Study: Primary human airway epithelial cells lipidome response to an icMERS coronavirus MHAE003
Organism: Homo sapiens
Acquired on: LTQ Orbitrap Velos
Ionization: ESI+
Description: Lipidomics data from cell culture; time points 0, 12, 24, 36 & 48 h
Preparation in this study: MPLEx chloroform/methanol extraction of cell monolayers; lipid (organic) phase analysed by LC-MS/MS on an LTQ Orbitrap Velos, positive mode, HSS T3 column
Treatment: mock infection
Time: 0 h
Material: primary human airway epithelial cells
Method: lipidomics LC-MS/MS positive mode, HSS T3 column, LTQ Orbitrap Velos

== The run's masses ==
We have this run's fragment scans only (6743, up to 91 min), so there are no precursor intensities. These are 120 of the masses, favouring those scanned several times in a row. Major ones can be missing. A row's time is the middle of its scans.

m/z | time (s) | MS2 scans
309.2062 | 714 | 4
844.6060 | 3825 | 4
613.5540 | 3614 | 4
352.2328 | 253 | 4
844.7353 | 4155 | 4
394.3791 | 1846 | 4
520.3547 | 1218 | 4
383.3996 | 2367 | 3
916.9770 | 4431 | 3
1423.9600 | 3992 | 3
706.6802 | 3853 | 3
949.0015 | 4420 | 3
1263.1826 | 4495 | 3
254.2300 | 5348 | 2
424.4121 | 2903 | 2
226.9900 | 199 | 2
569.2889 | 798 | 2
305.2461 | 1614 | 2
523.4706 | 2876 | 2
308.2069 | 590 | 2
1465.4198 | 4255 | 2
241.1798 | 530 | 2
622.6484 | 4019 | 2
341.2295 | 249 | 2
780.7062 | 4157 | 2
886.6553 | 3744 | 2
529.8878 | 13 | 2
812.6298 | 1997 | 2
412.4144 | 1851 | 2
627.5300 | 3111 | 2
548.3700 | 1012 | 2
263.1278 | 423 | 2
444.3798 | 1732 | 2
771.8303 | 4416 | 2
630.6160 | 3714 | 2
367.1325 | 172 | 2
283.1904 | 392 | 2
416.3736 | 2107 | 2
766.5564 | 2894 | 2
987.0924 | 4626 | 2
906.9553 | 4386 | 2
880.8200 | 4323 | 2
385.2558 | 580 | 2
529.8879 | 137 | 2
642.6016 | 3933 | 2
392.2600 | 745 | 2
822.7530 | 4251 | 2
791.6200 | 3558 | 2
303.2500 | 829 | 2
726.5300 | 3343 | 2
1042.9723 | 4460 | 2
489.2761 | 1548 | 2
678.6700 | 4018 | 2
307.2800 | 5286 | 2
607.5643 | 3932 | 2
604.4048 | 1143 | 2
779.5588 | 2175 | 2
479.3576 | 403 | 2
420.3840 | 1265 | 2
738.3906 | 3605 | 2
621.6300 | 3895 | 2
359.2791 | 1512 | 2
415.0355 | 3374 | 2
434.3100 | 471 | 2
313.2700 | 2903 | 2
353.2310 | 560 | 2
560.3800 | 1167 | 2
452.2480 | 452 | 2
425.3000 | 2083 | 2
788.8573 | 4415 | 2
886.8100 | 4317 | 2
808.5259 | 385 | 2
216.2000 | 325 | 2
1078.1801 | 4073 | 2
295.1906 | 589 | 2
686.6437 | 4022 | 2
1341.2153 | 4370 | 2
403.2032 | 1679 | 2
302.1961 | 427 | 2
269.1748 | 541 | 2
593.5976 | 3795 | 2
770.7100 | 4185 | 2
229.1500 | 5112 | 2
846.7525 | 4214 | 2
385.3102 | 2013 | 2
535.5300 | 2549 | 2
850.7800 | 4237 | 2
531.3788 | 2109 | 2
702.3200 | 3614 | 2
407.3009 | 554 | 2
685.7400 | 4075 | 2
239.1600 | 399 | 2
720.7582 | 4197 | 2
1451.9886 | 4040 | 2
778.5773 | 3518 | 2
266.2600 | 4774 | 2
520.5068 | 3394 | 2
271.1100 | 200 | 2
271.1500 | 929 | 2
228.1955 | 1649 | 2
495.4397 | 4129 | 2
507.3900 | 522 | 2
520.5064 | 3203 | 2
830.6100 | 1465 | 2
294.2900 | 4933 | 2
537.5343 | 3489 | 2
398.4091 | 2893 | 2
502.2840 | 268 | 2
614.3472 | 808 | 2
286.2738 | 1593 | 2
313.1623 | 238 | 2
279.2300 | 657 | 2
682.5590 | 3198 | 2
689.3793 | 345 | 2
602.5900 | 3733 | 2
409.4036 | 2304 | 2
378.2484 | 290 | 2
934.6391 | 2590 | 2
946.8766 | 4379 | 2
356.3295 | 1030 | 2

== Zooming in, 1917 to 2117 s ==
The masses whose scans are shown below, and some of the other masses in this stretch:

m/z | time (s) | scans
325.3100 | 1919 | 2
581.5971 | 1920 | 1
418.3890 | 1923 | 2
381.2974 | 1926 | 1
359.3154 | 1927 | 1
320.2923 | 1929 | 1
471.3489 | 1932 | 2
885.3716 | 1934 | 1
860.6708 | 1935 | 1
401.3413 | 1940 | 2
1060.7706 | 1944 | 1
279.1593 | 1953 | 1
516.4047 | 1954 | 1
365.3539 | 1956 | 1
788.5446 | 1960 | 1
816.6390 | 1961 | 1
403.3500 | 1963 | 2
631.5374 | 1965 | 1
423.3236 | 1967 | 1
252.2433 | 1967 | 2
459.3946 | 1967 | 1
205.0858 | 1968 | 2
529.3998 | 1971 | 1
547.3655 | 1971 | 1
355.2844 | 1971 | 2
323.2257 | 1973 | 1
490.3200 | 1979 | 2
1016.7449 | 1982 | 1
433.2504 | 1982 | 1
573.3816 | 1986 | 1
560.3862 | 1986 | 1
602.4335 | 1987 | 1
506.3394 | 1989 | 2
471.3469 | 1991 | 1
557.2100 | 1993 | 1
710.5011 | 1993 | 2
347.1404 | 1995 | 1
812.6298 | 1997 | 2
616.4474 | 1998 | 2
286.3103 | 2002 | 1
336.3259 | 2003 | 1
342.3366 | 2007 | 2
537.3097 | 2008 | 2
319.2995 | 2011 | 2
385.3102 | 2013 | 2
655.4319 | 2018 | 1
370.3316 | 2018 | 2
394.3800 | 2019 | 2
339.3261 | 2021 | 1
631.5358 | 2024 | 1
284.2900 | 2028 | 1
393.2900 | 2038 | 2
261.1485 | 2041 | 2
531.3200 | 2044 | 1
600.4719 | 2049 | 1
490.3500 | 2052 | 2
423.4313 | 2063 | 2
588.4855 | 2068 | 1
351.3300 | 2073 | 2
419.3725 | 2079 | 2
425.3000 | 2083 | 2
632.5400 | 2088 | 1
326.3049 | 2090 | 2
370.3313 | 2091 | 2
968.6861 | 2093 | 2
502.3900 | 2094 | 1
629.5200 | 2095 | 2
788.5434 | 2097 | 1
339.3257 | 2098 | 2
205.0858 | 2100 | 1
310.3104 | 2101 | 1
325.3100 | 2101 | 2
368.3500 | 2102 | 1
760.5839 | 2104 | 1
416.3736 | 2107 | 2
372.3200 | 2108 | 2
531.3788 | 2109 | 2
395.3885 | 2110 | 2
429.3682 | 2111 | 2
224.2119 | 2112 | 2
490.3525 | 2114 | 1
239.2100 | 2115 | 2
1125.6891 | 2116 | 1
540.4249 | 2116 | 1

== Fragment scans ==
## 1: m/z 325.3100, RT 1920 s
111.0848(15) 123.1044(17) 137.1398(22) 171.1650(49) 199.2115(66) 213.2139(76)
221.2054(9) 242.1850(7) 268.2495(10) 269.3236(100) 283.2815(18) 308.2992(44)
Ion formula C21H41O2+; adduct and structure open. This scan alone may not settle the call. Some main peaks are unassigned, so the spectrum may be mixed.

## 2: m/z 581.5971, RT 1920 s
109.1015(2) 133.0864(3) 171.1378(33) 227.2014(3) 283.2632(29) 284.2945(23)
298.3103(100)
Candidate ion formulas, none certain: C37H77N2O2+ 0.34.

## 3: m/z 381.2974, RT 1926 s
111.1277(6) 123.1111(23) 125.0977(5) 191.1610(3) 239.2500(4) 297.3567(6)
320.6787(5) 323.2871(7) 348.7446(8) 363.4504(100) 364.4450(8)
Best ion formula, uncertain: C21H42NaO4+. This scan alone may not settle the call.

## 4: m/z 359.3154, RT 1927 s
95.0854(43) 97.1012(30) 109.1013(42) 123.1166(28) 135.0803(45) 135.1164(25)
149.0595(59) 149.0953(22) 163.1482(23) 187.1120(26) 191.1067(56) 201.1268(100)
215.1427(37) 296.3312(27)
Ion formula C21H43O4+; adduct and structure open.

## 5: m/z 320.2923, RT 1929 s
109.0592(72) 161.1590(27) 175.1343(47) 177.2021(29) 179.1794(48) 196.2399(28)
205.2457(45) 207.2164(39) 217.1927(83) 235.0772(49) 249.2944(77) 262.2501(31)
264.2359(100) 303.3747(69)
Best ion formula, uncertain: C21H38NO+. This scan alone may not settle the call.

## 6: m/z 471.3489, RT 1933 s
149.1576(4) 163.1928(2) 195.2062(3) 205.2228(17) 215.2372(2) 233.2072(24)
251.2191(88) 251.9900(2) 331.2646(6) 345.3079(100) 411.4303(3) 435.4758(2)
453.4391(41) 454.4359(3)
Ion formula C30H47O4+; adduct and structure open. This scan alone may not settle the call. Some main peaks are unassigned, so the spectrum may be mixed.

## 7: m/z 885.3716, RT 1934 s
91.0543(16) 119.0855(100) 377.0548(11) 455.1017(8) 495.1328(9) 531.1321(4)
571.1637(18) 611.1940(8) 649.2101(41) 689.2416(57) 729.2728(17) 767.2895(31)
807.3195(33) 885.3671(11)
Fragments: 807.3195 C47H53O8P2+, 729.2728 C41H47O8P2+, 119.0855 C9H11+, 91.0543 C7H7+. [M+H]+ of C53H58O8P2; best candidate, uncertain: CC(C)(c1ccccc1)c1ccc(OP2(=O)OCC3(CO2)COP(=O)(Oc2ccc(C(C)(C)c4ccccc4)cc2C(C)(C)c2ccccc2)OC3)c(C(C)(C)c2ccccc2)c1.
Structure candidates for C53H58O8P2 [M+H]+, most likely first: 0.56 CC(C)(c1ccccc1)c1ccc(OP2(=O)OCC3(CO2)COP(=O)(Oc2ccc(C(C)(C)c4ccccc4)cc2C(C)(C)c2ccccc2)OC3)c(C(C)(C)c2ccccc2)c1; 0.44 something else

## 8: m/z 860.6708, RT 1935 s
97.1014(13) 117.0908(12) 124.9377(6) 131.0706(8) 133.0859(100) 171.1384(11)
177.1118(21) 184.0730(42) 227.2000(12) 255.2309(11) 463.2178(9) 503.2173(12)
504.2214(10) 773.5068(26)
Small ions: 171.1384 C10H19O2+, 131.0706 C6H11O3+, 97.1014 C7H13+.

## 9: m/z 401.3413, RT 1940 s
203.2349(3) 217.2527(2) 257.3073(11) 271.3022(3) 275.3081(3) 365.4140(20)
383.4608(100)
Ion formula C27H45O2+; adduct and structure open. This scan alone may not settle the call. Some main peaks are unassigned, so the spectrum may be mixed.

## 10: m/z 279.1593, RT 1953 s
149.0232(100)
[M+H]+ of C16H22O4; a weak lead is Dibutyl phthalate, CCCCOC(=O)c1ccccc1C(=O)OCCCC or something close to it.

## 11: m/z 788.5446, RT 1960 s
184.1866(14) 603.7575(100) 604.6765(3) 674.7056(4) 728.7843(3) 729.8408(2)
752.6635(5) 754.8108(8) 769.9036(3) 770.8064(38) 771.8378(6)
Best ion formula, uncertain: C42H79NO10P+. This scan alone may not settle the call. Some main peaks are unassigned, so the spectrum may be mixed.

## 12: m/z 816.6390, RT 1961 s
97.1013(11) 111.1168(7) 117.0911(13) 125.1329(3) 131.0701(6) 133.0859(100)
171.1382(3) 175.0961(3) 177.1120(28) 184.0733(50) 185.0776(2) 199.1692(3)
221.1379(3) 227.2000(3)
Small ions: 111.1168 C8H15+, 97.1013 C7H13+.

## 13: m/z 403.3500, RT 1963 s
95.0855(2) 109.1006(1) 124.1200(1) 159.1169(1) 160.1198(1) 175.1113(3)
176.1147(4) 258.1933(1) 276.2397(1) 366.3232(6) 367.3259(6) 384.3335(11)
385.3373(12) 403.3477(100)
Small ions: 159.1169 C12H15+, 109.1006 C8H13+, 95.0855 C7H11+.

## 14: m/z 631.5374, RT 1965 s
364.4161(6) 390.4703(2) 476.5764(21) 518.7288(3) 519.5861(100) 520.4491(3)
Likely inorganic or metal-containing ion. This scan alone may not settle the call.

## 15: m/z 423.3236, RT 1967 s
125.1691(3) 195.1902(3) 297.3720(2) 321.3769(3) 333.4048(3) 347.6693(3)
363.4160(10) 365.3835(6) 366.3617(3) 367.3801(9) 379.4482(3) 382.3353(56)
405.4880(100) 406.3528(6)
Best ion formula, uncertain: C27H44NaO2+. Another ion of the same compound would help confirm this. Some main peaks are unassigned, so the spectrum may be mixed.

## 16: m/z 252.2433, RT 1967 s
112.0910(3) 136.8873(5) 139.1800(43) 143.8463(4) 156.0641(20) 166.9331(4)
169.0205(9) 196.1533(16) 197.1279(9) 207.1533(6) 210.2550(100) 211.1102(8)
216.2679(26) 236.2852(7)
Ion formula C15H30N3+; adduct and structure open. This scan alone may not settle the call. Some main peaks are unassigned, so the spectrum may be mixed.

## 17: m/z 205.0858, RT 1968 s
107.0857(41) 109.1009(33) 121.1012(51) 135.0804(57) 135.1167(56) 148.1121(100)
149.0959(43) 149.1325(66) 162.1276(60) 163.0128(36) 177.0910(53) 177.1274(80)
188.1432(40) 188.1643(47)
Losses from the precursor: CO to 177.0910. Ion formula C12H13O3+; adduct and structure open. This scan alone may not settle the call.

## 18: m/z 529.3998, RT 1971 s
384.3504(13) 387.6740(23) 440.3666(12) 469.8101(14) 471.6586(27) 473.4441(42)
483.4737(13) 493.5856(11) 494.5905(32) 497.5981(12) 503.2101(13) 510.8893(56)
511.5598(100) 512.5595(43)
Best ion formula, uncertain: C32H53N2O4+. Another ion of the same compound would help confirm this. Some main peaks are unassigned, so the spectrum may be mixed.

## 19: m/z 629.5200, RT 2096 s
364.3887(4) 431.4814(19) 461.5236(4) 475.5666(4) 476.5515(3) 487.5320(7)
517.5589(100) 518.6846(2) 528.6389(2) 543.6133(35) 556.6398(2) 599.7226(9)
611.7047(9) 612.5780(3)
Likely inorganic or metal-containing ion.

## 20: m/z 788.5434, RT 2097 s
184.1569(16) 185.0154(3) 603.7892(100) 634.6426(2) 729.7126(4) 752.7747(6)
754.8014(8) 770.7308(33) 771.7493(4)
Best ion formula, uncertain: C42H79NO10P+. Some main peaks are unassigned, so the spectrum may be mixed.

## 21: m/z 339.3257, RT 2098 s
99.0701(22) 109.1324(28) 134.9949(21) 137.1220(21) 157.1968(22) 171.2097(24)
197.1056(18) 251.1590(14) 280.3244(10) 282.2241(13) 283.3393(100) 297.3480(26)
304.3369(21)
Ion formula C22H43O2+; adduct and structure open. This scan alone may not settle the call. Some main peaks are unassigned, so the spectrum may be mixed.

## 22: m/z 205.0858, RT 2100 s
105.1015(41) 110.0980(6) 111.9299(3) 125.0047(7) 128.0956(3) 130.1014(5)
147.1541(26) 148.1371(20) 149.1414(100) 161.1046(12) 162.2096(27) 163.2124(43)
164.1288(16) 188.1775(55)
No confident match or formula.

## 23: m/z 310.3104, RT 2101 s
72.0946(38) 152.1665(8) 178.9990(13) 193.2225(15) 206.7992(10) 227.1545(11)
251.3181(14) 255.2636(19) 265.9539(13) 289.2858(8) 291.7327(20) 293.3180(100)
Best ion formula, uncertain: C20H40NO+. This scan alone may not settle the call. Some main peaks are unassigned, so the spectrum may be mixed.

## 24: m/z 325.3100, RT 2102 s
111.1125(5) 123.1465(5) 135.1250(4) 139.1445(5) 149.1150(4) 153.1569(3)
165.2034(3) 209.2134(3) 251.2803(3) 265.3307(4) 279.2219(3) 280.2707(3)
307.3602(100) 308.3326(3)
Ion formula C21H41O2+; adduct and structure open. This scan alone may not settle the call. Some main peaks are unassigned, so the spectrum may be mixed.

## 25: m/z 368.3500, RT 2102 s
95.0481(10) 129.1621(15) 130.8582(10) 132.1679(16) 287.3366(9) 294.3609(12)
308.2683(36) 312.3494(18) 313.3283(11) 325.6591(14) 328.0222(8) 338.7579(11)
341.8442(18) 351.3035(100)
Best ion formula, uncertain: C23H46NO2+. This scan alone may not settle the call.

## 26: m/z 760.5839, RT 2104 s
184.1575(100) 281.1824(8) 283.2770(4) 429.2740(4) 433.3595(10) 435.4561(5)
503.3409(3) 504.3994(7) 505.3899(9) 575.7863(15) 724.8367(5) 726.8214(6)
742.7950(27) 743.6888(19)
Ion formula C42H83NO8P+; adduct and structure open. This scan alone may not settle the call. Some main peaks are unassigned, so the spectrum may be mixed.

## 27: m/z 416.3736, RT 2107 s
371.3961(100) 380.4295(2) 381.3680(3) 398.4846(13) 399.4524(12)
Best ion formula, uncertain: C24H50NO4+. This scan alone may not settle the call. Some main peaks are unassigned, so the spectrum may be mixed.

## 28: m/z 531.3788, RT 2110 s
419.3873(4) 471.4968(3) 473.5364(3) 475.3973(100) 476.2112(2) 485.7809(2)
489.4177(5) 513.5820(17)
Candidate ion formulas, none certain: C29H56O6P+ 0.10.

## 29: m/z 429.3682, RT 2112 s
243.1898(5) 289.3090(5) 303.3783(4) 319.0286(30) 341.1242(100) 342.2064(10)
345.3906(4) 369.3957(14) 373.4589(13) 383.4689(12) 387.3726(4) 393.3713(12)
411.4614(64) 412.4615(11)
Best ion formula, uncertain: C27H50NaO2+. Another ion of the same compound would help confirm this. Some main peaks are unassigned, so the spectrum may be mixed.

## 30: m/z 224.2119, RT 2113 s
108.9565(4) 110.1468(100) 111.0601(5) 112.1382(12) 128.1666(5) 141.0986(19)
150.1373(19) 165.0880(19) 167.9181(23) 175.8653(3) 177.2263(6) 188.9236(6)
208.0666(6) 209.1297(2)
Best ion formula, uncertain: C13H26N3+. This scan alone may not settle the call. Some main peaks are unassigned, so the spectrum may be mixed.

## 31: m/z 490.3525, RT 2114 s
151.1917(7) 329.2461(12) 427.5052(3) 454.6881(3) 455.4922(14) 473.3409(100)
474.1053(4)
Best ion formula, uncertain: C29H48NO5+. This scan alone may not settle the call. Some main peaks are unassigned, so the spectrum may be mixed.

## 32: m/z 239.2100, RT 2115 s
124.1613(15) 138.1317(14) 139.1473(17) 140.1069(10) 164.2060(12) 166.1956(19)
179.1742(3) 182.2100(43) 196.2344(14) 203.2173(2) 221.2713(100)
Ion formula C14H27N2O+; adduct and structure open. This scan alone may not settle the call. Some main peaks are unassigned, so the spectrum may be mixed.

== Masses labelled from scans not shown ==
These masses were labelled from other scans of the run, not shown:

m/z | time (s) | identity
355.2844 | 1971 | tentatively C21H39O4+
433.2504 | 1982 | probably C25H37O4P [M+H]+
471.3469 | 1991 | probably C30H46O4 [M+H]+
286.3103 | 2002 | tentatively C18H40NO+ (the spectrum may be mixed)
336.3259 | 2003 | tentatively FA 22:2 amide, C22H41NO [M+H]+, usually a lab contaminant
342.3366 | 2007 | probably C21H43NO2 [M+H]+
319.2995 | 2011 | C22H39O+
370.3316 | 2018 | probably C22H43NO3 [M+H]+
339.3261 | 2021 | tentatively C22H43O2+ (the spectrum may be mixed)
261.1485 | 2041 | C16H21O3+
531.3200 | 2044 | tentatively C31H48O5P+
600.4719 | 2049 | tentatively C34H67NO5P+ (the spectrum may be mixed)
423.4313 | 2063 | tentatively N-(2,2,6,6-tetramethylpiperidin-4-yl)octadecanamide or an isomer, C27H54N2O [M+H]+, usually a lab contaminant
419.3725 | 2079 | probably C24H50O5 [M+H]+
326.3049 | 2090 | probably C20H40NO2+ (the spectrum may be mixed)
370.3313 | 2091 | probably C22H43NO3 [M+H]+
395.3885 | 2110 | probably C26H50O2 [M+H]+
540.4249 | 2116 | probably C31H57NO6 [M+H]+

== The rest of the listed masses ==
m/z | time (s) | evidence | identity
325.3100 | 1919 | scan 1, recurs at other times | probably C21H41O2+ (the spectrum may be mixed) (perhaps background, or a peak's tail)
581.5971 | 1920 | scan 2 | no label
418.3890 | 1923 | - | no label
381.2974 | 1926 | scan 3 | tentatively C21H42NaO4+
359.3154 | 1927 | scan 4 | probably C21H43O4+
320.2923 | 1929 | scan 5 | tentatively C21H38NO+
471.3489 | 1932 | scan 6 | probably C30H47O4+ (the spectrum may be mixed)
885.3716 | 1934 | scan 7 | tentatively CC(C)(c1ccccc1)c1ccc(OP2(=O)OCC3(CO2)COP(=O)(Oc2ccc(C(C)(C)c4ccccc4)cc2C(C)(C)c2ccccc2)OC3)c(C(C)(C)c2ccccc2)c1, C53H58O8P2 [M+H]+, usually a lab contaminant
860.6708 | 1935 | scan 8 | no label
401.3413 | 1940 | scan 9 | probably C27H45O2+ (the spectrum may be mixed)
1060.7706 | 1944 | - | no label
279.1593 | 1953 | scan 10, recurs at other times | tentatively Dibutyl phthalate or an isomer, C16H22O4 [M+H]+, usually a lab contaminant (perhaps background, or a peak's tail)
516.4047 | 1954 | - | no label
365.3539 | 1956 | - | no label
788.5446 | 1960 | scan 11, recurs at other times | tentatively C42H79NO10P+ (the spectrum may be mixed) (perhaps background, or a peak's tail)
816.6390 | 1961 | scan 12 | no label
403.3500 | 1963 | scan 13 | no label
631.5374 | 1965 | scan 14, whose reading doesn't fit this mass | no label
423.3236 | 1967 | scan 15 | tentatively C27H44NaO2+ (the spectrum may be mixed)
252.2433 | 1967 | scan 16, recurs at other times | probably C15H30N3+ (the spectrum may be mixed) (perhaps background, or a peak's tail)
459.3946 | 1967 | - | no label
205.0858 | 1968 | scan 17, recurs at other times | probably C12H13O3+ (perhaps background, or a peak's tail)
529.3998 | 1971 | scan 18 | tentatively C32H53N2O4+ (the spectrum may be mixed)
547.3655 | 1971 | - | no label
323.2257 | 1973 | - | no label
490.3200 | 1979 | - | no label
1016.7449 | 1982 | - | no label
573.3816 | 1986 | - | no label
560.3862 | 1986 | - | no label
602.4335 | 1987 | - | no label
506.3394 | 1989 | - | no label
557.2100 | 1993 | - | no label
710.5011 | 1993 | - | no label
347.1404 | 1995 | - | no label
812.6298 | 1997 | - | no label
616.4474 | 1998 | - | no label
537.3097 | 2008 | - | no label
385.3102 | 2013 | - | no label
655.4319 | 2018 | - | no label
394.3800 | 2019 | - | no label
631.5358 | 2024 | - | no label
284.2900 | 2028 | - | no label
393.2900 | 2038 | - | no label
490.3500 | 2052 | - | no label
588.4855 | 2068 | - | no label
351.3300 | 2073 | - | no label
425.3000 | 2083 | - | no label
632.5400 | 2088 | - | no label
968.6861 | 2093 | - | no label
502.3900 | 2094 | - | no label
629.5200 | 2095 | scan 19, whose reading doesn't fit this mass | no label
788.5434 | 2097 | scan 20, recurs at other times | tentatively C42H79NO10P+ (the spectrum may be mixed) (perhaps background, or a peak's tail)
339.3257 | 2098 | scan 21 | probably C22H43O2+ (the spectrum may be mixed)
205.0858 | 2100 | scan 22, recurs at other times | no label (perhaps background, or a peak's tail)
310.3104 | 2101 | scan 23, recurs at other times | tentatively C20H40NO+ (the spectrum may be mixed) (perhaps background, or a peak's tail)
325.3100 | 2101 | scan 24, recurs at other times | probably C21H41O2+ (the spectrum may be mixed) (perhaps background, or a peak's tail)
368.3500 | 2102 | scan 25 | tentatively C23H46NO2+
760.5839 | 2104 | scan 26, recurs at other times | probably C42H83NO8P+ (the spectrum may be mixed) (perhaps background, or a peak's tail)
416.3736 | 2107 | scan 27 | tentatively C24H50NO4+ (the spectrum may be mixed)
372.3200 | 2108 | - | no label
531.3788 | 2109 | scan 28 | no label
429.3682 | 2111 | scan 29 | tentatively C27H50NaO2+ (the spectrum may be mixed)
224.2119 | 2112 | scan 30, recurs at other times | tentatively C13H26N3+ (the spectrum may be mixed) (perhaps background, or a peak's tail)
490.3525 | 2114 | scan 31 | tentatively C29H48NO5+ (the spectrum may be mixed)
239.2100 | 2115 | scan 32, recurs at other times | probably C14H27N2O+ (the spectrum may be mixed) (perhaps background, or a peak's tail)
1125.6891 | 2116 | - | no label